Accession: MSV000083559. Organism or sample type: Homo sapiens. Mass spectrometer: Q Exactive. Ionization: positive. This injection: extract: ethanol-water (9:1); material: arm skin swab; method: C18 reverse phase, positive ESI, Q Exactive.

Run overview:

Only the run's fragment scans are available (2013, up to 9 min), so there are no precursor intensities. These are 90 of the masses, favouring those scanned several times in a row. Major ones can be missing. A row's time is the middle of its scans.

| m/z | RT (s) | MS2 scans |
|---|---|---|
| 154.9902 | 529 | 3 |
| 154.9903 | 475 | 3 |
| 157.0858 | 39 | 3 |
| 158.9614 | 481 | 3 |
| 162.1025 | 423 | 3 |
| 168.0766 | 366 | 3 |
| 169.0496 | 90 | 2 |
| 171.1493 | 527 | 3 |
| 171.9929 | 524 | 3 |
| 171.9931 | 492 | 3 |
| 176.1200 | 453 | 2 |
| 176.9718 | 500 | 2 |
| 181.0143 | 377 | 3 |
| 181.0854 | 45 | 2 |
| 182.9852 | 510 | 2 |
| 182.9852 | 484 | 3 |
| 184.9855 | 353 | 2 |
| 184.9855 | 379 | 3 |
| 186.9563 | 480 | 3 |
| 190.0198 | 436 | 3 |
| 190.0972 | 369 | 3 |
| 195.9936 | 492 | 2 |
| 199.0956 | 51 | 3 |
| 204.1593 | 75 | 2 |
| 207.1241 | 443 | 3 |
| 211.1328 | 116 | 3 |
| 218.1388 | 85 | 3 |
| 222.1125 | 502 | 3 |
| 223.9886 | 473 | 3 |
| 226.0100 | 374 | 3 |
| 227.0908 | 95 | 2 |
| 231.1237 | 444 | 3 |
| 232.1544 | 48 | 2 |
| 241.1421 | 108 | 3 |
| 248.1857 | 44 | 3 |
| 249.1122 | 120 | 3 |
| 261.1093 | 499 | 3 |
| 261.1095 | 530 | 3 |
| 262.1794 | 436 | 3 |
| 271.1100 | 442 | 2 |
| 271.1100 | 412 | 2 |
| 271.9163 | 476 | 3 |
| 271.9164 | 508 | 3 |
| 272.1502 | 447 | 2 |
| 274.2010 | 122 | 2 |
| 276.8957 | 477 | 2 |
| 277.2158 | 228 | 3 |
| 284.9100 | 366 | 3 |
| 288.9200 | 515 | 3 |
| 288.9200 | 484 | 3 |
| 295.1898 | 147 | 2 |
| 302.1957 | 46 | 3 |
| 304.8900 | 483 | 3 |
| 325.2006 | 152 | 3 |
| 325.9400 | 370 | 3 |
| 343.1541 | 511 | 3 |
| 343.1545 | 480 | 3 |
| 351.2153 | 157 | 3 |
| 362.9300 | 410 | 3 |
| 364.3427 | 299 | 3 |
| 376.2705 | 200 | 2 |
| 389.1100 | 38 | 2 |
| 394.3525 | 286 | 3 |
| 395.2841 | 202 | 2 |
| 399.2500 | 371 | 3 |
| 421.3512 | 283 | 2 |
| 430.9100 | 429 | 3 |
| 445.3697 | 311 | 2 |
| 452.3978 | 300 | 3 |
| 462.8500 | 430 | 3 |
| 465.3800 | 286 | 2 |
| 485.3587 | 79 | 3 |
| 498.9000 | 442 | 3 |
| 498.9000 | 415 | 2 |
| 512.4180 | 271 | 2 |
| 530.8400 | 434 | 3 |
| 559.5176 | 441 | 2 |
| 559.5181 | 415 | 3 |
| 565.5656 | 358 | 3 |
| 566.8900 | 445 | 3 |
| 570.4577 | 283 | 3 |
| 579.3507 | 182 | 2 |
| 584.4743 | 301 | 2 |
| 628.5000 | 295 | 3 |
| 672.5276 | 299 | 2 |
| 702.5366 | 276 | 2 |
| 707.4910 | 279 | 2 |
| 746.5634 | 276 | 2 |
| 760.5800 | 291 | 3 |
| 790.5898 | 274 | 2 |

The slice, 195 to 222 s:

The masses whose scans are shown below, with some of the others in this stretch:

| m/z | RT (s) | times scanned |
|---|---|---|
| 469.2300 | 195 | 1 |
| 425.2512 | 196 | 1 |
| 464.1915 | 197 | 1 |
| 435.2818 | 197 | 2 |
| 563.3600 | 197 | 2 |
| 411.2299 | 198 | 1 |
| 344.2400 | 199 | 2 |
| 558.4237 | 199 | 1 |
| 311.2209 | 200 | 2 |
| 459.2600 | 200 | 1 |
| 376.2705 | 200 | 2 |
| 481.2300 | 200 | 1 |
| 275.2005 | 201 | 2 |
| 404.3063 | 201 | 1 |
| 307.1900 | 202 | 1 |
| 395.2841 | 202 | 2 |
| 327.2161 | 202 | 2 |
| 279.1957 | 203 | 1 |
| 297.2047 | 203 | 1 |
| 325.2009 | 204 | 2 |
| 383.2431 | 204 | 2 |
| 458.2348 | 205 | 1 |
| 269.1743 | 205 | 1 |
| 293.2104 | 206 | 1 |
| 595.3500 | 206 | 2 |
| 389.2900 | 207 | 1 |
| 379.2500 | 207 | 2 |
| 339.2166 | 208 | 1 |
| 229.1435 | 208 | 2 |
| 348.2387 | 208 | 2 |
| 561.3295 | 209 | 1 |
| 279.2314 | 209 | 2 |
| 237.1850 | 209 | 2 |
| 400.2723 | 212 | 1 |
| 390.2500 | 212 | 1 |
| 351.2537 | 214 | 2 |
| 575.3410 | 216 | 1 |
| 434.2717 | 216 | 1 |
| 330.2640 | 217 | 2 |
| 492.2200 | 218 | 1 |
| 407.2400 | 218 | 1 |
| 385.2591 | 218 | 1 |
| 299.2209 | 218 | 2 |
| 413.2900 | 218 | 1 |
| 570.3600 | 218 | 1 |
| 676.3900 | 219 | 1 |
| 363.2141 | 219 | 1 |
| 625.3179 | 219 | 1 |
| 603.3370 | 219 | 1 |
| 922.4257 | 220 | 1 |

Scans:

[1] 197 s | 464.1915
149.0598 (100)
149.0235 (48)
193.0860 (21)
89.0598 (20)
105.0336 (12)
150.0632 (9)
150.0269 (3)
Likely formula C23H26O9 ([M+NH4]+, ion C23H30NO9+). Confidence 0.99.
Fragment ions:
  193.0860: C11H13O3+
  149.0598: C9H9O2+
  149.0235: C8H5O3+
  105.0336: C7H5O+
  89.0598: C4H9O2+
Candidates for C23H26O9 [M+NH4]+, with the chance of each:
  O=C(OCCOCCOC(=O)c1ccccc1C(=O)OCCOCCO)c1ccccc1 (in silico) (23%)
  none of these (77%)

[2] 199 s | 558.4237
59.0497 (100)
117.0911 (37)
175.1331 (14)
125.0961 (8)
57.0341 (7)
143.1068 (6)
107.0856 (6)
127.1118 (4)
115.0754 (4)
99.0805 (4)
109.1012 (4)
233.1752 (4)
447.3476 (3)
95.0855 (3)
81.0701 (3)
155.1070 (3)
[M+NH4]+ of C27H56O10: PPG (9), CC(O)COC(C)COC(C)COC(C)COC(C)COC(C)COC(C)COC(C)COC(C)CO. Confidence 0.91.
Fragment ions:
  175.1331: C9H19O3+
  143.1068: C8H15O2+
  127.1118: C8H15O+
  117.0911: C6H13O2+
  115.0754: C6H11O2+
  107.0856: C8H11+
  59.0497: C3H7O+
  57.0341: C3H5O+
Candidates for C27H56O10 [M+NH4]+, with the chance of each:
  PPG (9), CC(O)COC(C)COC(C)COC(C)COC(C)COC(C)COC(C)COC(C)COC(C)CO (91%)
  none of these (9%)

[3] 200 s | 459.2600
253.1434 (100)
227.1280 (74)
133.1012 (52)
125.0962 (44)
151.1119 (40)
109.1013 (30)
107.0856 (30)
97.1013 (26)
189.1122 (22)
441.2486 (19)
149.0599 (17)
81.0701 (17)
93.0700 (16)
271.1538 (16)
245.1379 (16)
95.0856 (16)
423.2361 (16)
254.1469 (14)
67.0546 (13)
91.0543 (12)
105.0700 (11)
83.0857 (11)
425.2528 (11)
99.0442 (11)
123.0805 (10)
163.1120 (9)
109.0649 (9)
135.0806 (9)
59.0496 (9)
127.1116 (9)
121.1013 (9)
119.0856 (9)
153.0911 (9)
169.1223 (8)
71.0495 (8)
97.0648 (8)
Composition C23H39O9+; not identified further. Confidence 0.96.
Fragment ions:
  441.2486: C23H37O8+ loss of H2O
  423.2361: C23H35O7+ loss of 2 H2O
  271.1538: C14H23O5+
  253.1434: C14H21O4+
  245.1379: C12H21O5+
  227.1280: C12H19O4+
  189.1122: C9H17O4+
  169.1223: C10H17O2+
  163.1120: C11H15O+
  153.0911: C9H13O2+
  151.1119: C10H15O+
  149.0599: C9H9O2+
  135.0806: C9H11O+
  133.1012: C10H13+
  127.1116: C8H15O+
  119.0856: C9H11+
  109.1013: C8H13+
  109.0649: C7H9O+
  107.0856: C8H11+
  105.0700: C8H9+
  99.0442: C5H7O2+
  97.1013: C7H13+
  97.0648: C6H9O+
  95.0856: C7H11+
  93.0700: C7H9+
  91.0543: C7H7+
  83.0857: C6H11+
  81.0701: C6H9+
  71.0495: C4H7O+
  67.0546: C5H7+
  59.0496: C3H7O+

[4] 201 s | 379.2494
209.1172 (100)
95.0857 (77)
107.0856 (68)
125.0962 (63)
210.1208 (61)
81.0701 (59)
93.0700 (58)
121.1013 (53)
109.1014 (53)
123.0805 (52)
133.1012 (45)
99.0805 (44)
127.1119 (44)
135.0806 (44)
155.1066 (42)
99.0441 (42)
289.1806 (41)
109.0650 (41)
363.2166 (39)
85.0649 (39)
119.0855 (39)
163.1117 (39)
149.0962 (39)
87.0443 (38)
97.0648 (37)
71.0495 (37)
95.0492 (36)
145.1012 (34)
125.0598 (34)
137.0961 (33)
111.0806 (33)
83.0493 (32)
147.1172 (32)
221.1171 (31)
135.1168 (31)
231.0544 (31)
Composition C22H35O5+; not identified further. Confidence 1.00.
Fragment ions:
  363.2166: C21H31O5+ loss of CH4
  289.1806: C18H25O3+ loss of C4H10O2
  221.1171: C13H17O3+
  209.1172: C12H17O3+
  163.1117: C11H15O+
  155.1066: C9H15O2+
  149.0962: C10H13O+
  147.1172: C11H15+
  145.1012: C11H13+
  137.0961: C9H13O+
  135.1168: C10H15+
  135.0806: C9H11O+
  133.1012: C10H13+
  127.1119: C8H15O+
  125.0598: C7H9O2+
  119.0855: C9H11+
  111.0806: C7H11O+
  109.1014: C8H13+
  109.0650: C7H9O+
  107.0856: C8H11+
  99.0805: C6H11O+
  99.0441: C5H7O2+
  97.0648: C6H9O+
  95.0857: C7H11+
  95.0492: C6H7O+
  93.0700: C7H9+
  87.0443: C4H7O2+
  85.0649: C5H9O+
  83.0493: C5H7O+
  81.0701: C6H9+
  71.0495: C4H7O+

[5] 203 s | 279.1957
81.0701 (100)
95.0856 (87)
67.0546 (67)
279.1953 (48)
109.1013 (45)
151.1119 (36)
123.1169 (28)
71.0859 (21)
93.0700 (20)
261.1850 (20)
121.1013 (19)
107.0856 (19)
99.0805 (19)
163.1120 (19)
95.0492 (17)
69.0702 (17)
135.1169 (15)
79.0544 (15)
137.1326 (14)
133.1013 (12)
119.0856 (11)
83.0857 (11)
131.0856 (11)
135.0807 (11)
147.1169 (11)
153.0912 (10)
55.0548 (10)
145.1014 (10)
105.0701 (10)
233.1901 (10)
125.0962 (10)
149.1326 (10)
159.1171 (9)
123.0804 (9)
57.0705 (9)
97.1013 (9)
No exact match. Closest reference: FA 17:2;O ([M+H-H2O]+ 265.2162), shifted by +13.9793 (+O -H2). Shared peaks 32, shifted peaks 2. That gives C17H27O3+. Likely change: CH2 oxidized to a carbonyl. The link is tentative.
Fragment ions:
  279.1953: C17H27O3+ precursor
  163.1120: C11H15O+
  159.1171: C12H15+
  151.1119: C10H15O+
  149.1326: C11H17+
  147.1169: C11H15+
  145.1014: C11H13+
  137.1326: C10H17+
  135.1169: C10H15+
  135.0807: C9H11O+
  133.1013: C10H13+
  131.0856: C10H11+
  123.1169: C9H15+
  119.0856: C9H11+
  109.1013: C8H13+
  107.0856: C8H11+
  105.0701: C8H9+
  99.0805: C6H11O+
  97.1013: C7H13+
  95.0856: C7H11+
  95.0492: C6H7O+
  93.0700: C7H9+
  83.0857: C6H11+
  81.0701: C6H9+
  79.0544: C6H7+
  71.0859: C5H11+
  69.0702: C5H9+
  67.0546: C5H7+
  57.0705: C4H9+
  55.0548: C4H7+

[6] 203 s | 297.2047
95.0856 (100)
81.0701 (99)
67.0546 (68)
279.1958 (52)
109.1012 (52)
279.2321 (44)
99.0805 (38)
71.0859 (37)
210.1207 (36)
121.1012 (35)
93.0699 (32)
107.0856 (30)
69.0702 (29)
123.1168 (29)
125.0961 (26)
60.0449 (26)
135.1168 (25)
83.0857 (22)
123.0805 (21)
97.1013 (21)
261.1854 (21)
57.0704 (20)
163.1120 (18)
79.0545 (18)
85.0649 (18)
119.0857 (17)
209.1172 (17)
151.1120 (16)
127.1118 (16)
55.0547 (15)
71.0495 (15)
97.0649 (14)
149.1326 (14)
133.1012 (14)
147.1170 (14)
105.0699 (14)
Composition C17H29O4+; not identified further. Confidence 0.98.
Fragment ions:
  279.1958: C17H27O3+ loss of H2O
  261.1854: C17H25O2+ loss of 2 H2O
  209.1172: C12H17O3+ loss of C5H12O
  163.1120: C11H15O+
  151.1120: C10H15O+
  149.1326: C11H17+
  147.1170: C11H15+
  135.1168: C10H15+
  133.1012: C10H13+
  127.1118: C8H15O+
  123.1168: C9H15+
  119.0857: C9H11+
  109.1012: C8H13+
  107.0856: C8H11+
  105.0699: C8H9+
  99.0805: C6H11O+
  97.1013: C7H13+
  97.0649: C6H9O+
  95.0856: C7H11+
  93.0699: C7H9+
  85.0649: C5H9O+
  83.0857: C6H11+
  81.0701: C6H9+
  79.0545: C6H7+
  71.0859: C5H11+
  71.0495: C4H7O+
  69.0702: C5H9+
  67.0546: C5H7+
  57.0704: C4H9+
  55.0547: C4H7+

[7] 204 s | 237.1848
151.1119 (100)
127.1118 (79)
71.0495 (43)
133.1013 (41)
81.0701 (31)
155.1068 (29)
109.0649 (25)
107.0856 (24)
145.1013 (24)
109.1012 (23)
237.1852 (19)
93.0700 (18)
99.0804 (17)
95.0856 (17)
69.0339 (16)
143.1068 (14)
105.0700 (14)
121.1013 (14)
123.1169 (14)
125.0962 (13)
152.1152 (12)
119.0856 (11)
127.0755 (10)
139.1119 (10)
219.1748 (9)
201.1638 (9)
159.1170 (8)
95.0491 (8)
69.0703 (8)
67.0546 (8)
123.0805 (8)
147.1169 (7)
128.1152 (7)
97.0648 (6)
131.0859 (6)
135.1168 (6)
Composition C15H25O2+; not identified further. Confidence 1.00.
Fragment ions:
  237.1852: C15H25O2+ precursor
  219.1748: C15H23O+ loss of H2O
  201.1638: C15H21+ loss of 2 H2O
  159.1170: C12H15+
  155.1068: C9H15O2+ loss of C6H10
  151.1119: C10H15O+ loss of C5H10O
  147.1169: C11H15+ loss of C4H10O2
  143.1068: C8H15O2+ loss of C7H10
  139.1119: C9H15O+ loss of C6H10O
  135.1168: C10H15+
  133.1013: C10H13+
  127.1118: C8H15O+
  127.0755: C7H11O2+
  123.1169: C9H15+
  119.0856: C9H11+
  109.1012: C8H13+
  109.0649: C7H9O+
  107.0856: C8H11+
  105.0700: C8H9+
  99.0804: C6H11O+
  97.0648: C6H9O+
  95.0856: C7H11+
  95.0491: C6H7O+
  93.0700: C7H9+
  81.0701: C6H9+
  71.0495: C4H7O+
  69.0703: C5H9+
  69.0339: C4H5O+
  67.0546: C5H7+

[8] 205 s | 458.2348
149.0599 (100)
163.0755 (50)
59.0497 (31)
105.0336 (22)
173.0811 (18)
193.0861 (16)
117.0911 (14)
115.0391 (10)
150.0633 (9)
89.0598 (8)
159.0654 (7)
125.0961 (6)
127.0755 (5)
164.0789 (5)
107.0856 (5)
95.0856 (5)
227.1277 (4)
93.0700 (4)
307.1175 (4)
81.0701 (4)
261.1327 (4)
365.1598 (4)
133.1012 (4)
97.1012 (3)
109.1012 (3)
Likely formula C22H32O9 ([M+NH4]+, ion C22H36NO9+). Confidence 0.96.
Fragment ions:
  227.1277: C12H19O4+
  193.0861: C11H13O3+
  173.0811: C8H13O4+
  163.0755: C10H11O2+
  159.0654: C7H11O4+
  149.0599: C9H9O2+
  127.0755: C7H11O2+
  117.0911: C6H13O2+
  115.0391: C5H7O3+
  107.0856: C8H11+
  105.0336: C7H5O+
  95.0856: C7H11+
  93.0700: C7H9+
  89.0598: C4H9O2+
  81.0701: C6H9+
  59.0497: C3H7O+

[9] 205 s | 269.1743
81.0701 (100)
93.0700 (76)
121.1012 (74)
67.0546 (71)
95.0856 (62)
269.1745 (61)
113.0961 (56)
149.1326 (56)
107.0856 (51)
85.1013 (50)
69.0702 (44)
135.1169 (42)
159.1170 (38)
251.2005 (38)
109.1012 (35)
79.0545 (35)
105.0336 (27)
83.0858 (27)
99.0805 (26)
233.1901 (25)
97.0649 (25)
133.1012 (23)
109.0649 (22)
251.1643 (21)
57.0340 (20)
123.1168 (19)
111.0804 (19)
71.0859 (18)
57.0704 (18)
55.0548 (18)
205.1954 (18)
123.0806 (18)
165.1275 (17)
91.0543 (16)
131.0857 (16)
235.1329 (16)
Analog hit: Dodecanedioic acid | O=C(O)CCCCCCCCCCC(=O)O | [M+H-H2O]+ | delta +56.0262 | +C3H4O. (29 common, 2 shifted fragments) That gives C15H25O4+. The link is tentative.
Fragment ions:
  269.1745: C15H25O4+ precursor
  165.1275: C11H17O+
  159.1170: C12H15+
  149.1326: C11H17+
  135.1169: C10H15+
  133.1012: C10H13+
  131.0857: C10H11+
  123.1168: C9H15+
  113.0961: C7H13O+
  111.0804: C7H11O+
  109.1012: C8H13+
  107.0856: C8H11+
  99.0805: C6H11O+
  97.0649: C6H9O+
  95.0856: C7H11+
  93.0700: C7H9+
  91.0543: C7H7+
  85.1013: C6H13+
  83.0858: C6H11+
  81.0701: C6H9+
  79.0545: C6H7+
  71.0859: C5H11+
  69.0702: C5H9+
  67.0546: C5H7+
  57.0704: C4H9+
  57.0340: C3H5O+
  55.0548: C4H7+

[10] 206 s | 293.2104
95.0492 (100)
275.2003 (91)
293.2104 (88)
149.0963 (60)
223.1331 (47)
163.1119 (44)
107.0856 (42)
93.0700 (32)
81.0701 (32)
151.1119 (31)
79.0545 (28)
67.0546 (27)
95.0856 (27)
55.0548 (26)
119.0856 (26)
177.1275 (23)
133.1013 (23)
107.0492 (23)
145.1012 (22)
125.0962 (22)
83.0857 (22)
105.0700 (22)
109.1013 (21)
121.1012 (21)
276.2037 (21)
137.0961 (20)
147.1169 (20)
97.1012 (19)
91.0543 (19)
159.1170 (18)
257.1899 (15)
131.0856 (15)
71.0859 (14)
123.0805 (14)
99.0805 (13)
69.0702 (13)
Composition C18H29O3+; not identified further. Confidence 1.00.
Fragment ions:
  293.2104: C18H29O3+ precursor
  275.2003: C18H27O2+ loss of H2O
  257.1899: C18H25O+ loss of 2 H2O
  223.1331: C13H19O3+ loss of C5H10
  177.1275: C12H17O+
  163.1119: C11H15O+
  159.1170: C12H15+
  151.1119: C10H15O+
  149.0963: C10H13O+
  147.1169: C11H15+
  145.1012: C11H13+
  137.0961: C9H13O+
  133.1013: C10H13+
  131.0856: C10H11+
  119.0856: C9H11+
  109.1013: C8H13+
  107.0856: C8H11+
  107.0492: C7H7O+
  105.0700: C8H9+
  99.0805: C6H11O+
  97.1012: C7H13+
  95.0856: C7H11+
  95.0492: C6H7O+
  93.0700: C7H9+
  91.0543: C7H7+
  83.0857: C6H11+
  81.0701: C6H9+
  79.0545: C6H7+
  71.0859: C5H11+
  69.0702: C5H9+
  67.0546: C5H7+
  55.0548: C4H7+

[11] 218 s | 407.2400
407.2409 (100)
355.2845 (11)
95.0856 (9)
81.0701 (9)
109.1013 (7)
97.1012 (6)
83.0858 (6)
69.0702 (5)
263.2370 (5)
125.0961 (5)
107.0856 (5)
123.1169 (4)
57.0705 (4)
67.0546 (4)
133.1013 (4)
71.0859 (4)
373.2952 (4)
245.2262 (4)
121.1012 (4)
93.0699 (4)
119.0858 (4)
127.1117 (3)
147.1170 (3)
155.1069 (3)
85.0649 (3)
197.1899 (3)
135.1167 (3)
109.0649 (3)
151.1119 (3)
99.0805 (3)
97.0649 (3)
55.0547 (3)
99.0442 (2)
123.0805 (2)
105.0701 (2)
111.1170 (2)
Ion formula probably C21H36NaO6+. Another ion of the same compound would help confirm this. Confidence 0.67.
Fragment ions:
  407.2409: C21H36NaO6+ precursor
  263.2370: C18H31O+
  245.2262: C18H29+
  197.1899: C13H25O+
  155.1069: C9H15O2+
  151.1119: C10H15O+
  147.1170: C11H15+
  135.1167: C10H15+
  133.1013: C10H13+
  127.1117: C8H15O+
  123.1169: C9H15+
  119.0858: C9H11+
  111.1170: C8H15+
  109.1013: C8H13+
  109.0649: C7H9O+
  107.0856: C8H11+
  105.0701: C8H9+
  99.0805: C6H11O+
  99.0442: C5H7O2+
  97.1012: C7H13+
  97.0649: C6H9O+
  95.0856: C7H11+
  93.0699: C7H9+
  85.0649: C5H9O+
  83.0858: C6H11+
  81.0701: C6H9+
  71.0859: C5H11+
  69.0702: C5H9+
  67.0546: C5H7+
  57.0705: C4H9+
  55.0547: C4H7+

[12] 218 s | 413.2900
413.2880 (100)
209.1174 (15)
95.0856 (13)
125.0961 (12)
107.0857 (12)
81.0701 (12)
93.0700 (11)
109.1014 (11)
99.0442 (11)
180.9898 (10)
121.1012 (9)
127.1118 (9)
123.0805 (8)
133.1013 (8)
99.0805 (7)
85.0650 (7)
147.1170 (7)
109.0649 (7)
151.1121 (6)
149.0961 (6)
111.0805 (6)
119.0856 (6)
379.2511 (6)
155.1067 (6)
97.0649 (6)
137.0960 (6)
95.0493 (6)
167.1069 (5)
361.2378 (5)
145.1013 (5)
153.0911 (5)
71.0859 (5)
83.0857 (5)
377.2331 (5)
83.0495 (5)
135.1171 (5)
Ion formula probably C23H41O6+. A better scan would help confirm this. Confidence 0.72.
Fragment ions:
  413.2880: C23H41O6+ precursor
  379.2511: C22H35O5+
  361.2378: C22H33O4+
  209.1174: C12H17O3+
  167.1069: C10H15O2+
  155.1067: C9H15O2+
  153.0911: C9H13O2+
  151.1121: C10H15O+
  149.0961: C10H13O+
  147.1170: C11H15+
  145.1013: C11H13+
  137.0960: C9H13O+
  135.1171: C10H15+
  133.1013: C10H13+
  127.1118: C8H15O+
  119.0856: C9H11+
  111.0805: C7H11O+
  109.1014: C8H13+
  109.0649: C7H9O+
  107.0857: C8H11+
  99.0805: C6H11O+
  99.0442: C5H7O2+
  97.0649: C6H9O+
  95.0856: C7H11+
  95.0493: C6H7O+
  93.0700: C7H9+
  85.0650: C5H9O+
  83.0857: C6H11+
  83.0495: C5H7O+
  81.0701: C6H9+
  71.0859: C5H11+

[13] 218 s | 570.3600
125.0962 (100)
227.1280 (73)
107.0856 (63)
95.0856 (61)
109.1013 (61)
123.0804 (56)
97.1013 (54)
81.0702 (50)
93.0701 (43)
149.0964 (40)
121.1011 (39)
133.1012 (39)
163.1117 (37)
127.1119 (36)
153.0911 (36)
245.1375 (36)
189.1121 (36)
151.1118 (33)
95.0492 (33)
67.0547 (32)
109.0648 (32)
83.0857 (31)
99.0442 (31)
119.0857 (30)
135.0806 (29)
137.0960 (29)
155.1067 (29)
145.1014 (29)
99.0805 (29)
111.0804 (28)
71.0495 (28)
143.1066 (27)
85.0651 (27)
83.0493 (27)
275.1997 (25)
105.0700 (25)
Ion formula probably C30H52NO9+. Another ion of the same compound would help confirm this. Confidence 0.55.
Fragment ions:
  275.1997: C18H27O2+
  245.1375: C12H21O5+
  227.1280: C12H19O4+
  189.1121: C9H17O4+
  163.1117: C11H15O+
  155.1067: C9H15O2+
  153.0911: C9H13O2+
  151.1118: C10H15O+
  149.0964: C10H13O+
  145.1014: C11H13+
  143.1066: C8H15O2+
  137.0960: C9H13O+
  135.0806: C9H11O+
  133.1012: C10H13+
  127.1119: C8H15O+
  119.0857: C9H11+
  111.0804: C7H11O+
  109.1013: C8H13+
  109.0648: C7H9O+
  107.0856: C8H11+
  105.0700: C8H9+
  99.0805: C6H11O+
  99.0442: C5H7O2+
  97.1013: C7H13+
  95.0856: C7H11+
  95.0492: C6H7O+
  93.0701: C7H9+
  85.0651: C5H9O+
  83.0857: C6H11+
  83.0493: C5H7O+
  81.0702: C6H9+
  71.0495: C4H7O+
  67.0547: C5H7+

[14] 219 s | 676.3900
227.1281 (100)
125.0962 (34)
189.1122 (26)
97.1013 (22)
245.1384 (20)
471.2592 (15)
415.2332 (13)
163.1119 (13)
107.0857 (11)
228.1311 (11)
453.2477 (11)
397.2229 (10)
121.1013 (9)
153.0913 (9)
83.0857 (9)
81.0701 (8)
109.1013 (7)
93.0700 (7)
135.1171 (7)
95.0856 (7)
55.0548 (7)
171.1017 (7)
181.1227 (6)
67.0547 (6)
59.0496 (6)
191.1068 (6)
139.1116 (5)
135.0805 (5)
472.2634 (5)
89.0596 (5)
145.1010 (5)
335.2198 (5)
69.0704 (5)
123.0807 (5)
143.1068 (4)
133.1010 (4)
Formula candidates: C33H58NO13+, score 0.17. By mass alone: 135.1171 C10H15+, 109.1013 C8H13+, 107.0857 C8H11+, 97.1013 C7H13+, 95.0856 C7H11+, 93.0700 C7H9+, 83.0857 C6H11+, 81.0701 C6H9+, 67.0547 C5H7+, 59.0496 C3H7O+, 55.0548 C4H7+.

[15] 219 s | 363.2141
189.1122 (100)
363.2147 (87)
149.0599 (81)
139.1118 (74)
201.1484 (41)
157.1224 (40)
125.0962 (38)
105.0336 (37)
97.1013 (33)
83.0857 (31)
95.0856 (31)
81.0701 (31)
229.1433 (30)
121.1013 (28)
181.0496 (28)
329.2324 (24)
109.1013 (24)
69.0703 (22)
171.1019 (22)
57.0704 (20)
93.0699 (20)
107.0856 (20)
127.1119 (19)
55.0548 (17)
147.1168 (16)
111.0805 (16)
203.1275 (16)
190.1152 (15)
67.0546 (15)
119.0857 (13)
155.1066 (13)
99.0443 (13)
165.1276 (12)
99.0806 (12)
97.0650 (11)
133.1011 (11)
Ion formula probably C19H32NaO5+. Another ion of the same compound would help confirm this. Confidence 0.86.
Fragment ions:
  363.2147: C19H32NaO5+ precursor
  229.1433: C12H21O4+
  203.1275: C10H19O4+
  201.1484: C11H21O3+
  189.1122: C9H17O4+
  181.0496: C9H9O4+
  171.1019: C9H15O3+
  165.1276: C11H17O+
  157.1224: C9H17O2+
  155.1066: C9H15O2+
  149.0599: C9H9O2+
  147.1168: C11H15+
  139.1118: C9H15O+
  133.1011: C10H13+
  127.1119: C8H15O+
  119.0857: C9H11+
  111.0805: C7H11O+
  109.1013: C8H13+
  107.0856: C8H11+
  105.0336: C7H5O+
  99.0806: C6H11O+
  99.0443: C5H7O2+
  97.1013: C7H13+
  97.0650: C6H9O+
  95.0856: C7H11+
  93.0699: C7H9+
  83.0857: C6H11+
  81.0701: C6H9+
  69.0703: C5H9+
  67.0546: C5H7+
  57.0704: C4H9+
  55.0548: C4H7+

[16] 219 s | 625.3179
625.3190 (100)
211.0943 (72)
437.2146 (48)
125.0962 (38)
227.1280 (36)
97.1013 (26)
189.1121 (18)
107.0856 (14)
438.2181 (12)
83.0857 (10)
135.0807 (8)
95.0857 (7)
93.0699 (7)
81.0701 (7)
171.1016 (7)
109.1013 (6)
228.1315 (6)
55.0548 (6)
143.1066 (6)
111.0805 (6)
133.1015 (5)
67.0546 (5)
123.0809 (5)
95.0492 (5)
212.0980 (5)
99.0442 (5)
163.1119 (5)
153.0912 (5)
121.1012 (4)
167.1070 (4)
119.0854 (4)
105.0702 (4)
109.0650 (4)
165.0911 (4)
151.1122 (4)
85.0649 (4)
Ion formula probably C30H50NaO12+.
Fragment ions:
  625.3190: C30H50NaO12+ precursor
  227.1280: C12H19O4+
  211.0943: C9H16NaO4+
  189.1121: C9H17O4+
  171.1016: C9H15O3+
  167.1070: C10H15O2+
  165.0911: C10H13O2+
  163.1119: C11H15O+
  153.0912: C9H13O2+
  151.1122: C10H15O+
  143.1066: C8H15O2+
  135.0807: C9H11O+
  133.1015: C10H13+
  119.0854: C9H11+
  111.0805: C7H11O+
  109.1013: C8H13+
  109.0650: C7H9O+
  107.0856: C8H11+
  105.0702: C8H9+
  99.0442: C5H7O2+
  97.1013: C7H13+
  95.0857: C7H11+
  95.0492: C6H7O+
  93.0699: C7H9+
  85.0649: C5H9O+
  83.0857: C6H11+
  81.0701: C6H9+
  67.0546: C5H7+
  55.0548: C4H7+

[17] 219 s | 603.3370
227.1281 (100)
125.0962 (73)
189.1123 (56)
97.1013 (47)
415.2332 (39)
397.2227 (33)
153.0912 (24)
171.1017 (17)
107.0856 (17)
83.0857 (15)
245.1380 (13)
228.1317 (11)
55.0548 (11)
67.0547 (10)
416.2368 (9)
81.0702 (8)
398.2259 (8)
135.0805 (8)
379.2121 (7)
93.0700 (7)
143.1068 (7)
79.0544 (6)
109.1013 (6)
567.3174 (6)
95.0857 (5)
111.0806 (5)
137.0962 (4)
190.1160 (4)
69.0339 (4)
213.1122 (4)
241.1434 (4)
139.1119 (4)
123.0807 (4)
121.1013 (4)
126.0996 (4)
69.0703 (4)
Ion formula probably C30H51O12+.
Fragment ions:
  567.3174: C30H47O10+ loss of 2 H2O
  415.2332: C21H35O8+
  397.2227: C21H33O7+
  379.2121: C21H31O6+
  245.1380: C12H21O5+
  241.1434: C13H21O4+
  227.1281: C12H19O4+
  213.1122: C11H17O4+
  189.1123: C9H17O4+
  171.1017: C9H15O3+
  153.0912: C9H13O2+
  143.1068: C8H15O2+
  139.1119: C9H15O+
  137.0962: C9H13O+
  135.0805: C9H11O+
  111.0806: C7H11O+
  109.1013: C8H13+
  107.0856: C8H11+
  97.1013: C7H13+
  95.0857: C7H11+
  93.0700: C7H9+
  83.0857: C6H11+
  81.0702: C6H9+
  79.0544: C6H7+
  69.0339: C4H5O+
  67.0547: C5H7+
  55.0548: C4H7+

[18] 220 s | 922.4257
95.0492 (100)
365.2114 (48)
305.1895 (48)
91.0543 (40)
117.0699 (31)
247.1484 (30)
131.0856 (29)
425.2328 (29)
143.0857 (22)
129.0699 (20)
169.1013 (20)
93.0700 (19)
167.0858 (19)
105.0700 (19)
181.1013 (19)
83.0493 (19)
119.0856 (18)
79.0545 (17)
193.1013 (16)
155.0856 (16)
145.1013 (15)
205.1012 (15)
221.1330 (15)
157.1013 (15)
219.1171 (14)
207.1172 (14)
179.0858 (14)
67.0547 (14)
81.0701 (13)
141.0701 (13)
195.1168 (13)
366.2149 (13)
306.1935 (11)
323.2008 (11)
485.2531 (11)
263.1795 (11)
By mass alone: 169.1013 C13H13+, 157.1013 C12H13+, 155.0856 C12H11+, 145.1013 C11H13+, 143.0857 C11H11+, 141.0701 C11H9+, 131.0856 C10H11+, 129.0699 C10H9+, 119.0856 C9H11+, 117.0699 C9H9+, 105.0700 C8H9+, 93.0700 C7H9+, 91.0543 C7H7+, 81.0701 C6H9+, 79.0545 C6H7+, 67.0547 C5H7+.

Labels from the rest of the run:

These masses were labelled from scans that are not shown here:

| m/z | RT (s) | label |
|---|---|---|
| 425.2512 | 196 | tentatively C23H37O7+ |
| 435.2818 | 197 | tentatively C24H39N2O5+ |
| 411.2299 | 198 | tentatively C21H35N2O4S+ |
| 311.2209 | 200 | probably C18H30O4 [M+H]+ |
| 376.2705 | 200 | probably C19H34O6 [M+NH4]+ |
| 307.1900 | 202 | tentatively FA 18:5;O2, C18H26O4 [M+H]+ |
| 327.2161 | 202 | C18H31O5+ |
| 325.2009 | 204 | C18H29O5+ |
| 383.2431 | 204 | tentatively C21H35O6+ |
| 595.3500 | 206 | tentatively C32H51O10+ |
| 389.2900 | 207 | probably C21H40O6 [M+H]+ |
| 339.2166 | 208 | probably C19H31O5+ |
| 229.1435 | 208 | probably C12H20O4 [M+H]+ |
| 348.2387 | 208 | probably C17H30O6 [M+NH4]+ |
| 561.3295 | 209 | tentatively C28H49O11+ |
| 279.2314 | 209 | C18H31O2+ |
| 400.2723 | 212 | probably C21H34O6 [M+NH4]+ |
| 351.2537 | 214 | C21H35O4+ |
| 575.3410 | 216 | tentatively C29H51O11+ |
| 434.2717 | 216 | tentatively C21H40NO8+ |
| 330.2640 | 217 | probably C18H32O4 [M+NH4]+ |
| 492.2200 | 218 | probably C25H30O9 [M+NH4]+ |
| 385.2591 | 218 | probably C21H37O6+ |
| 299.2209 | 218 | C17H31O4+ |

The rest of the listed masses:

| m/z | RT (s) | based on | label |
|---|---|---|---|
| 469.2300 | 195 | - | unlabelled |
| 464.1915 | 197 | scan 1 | probably C23H26O9 [M+NH4]+ |
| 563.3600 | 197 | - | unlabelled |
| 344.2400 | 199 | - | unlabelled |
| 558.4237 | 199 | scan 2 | PPG (9), C27H56O10 [M+NH4]+, usually a lab contaminant |
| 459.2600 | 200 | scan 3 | C23H39O9+ |
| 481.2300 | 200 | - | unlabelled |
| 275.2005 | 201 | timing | probably [M+H-2H2O]+ of the molecule that gives 311.2209 (C18H30O4) |
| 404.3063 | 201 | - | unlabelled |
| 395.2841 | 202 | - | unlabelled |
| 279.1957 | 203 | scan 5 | C17H27O3+ |
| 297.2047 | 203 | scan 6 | C17H29O4+ |
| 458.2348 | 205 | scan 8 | probably C22H32O9 [M+NH4]+ |
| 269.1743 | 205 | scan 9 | C15H25O4+ |
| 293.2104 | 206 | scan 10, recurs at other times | C18H29O3+ (perhaps background, or a peak's tail) |
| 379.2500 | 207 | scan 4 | C22H35O5+ |
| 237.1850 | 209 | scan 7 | C15H25O2+ |
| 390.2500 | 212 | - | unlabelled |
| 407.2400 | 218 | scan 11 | tentatively C21H36NaO6+ |
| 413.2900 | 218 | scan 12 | tentatively C23H41O6+ |
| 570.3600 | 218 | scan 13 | tentatively C30H52NO9+ |
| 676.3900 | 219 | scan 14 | unlabelled |
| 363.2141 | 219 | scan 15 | tentatively C19H32NaO5+ |
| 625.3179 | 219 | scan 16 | tentatively C30H50NaO12+ |
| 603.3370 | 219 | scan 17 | tentatively C30H51O12+ |
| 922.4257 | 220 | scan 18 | unlabelled |

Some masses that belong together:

- At 200 s, 2 masses probably come from one molecule, C18H30O4: 311.2209 [M+H]+ and 275.2005 [M+H-2H2O]+.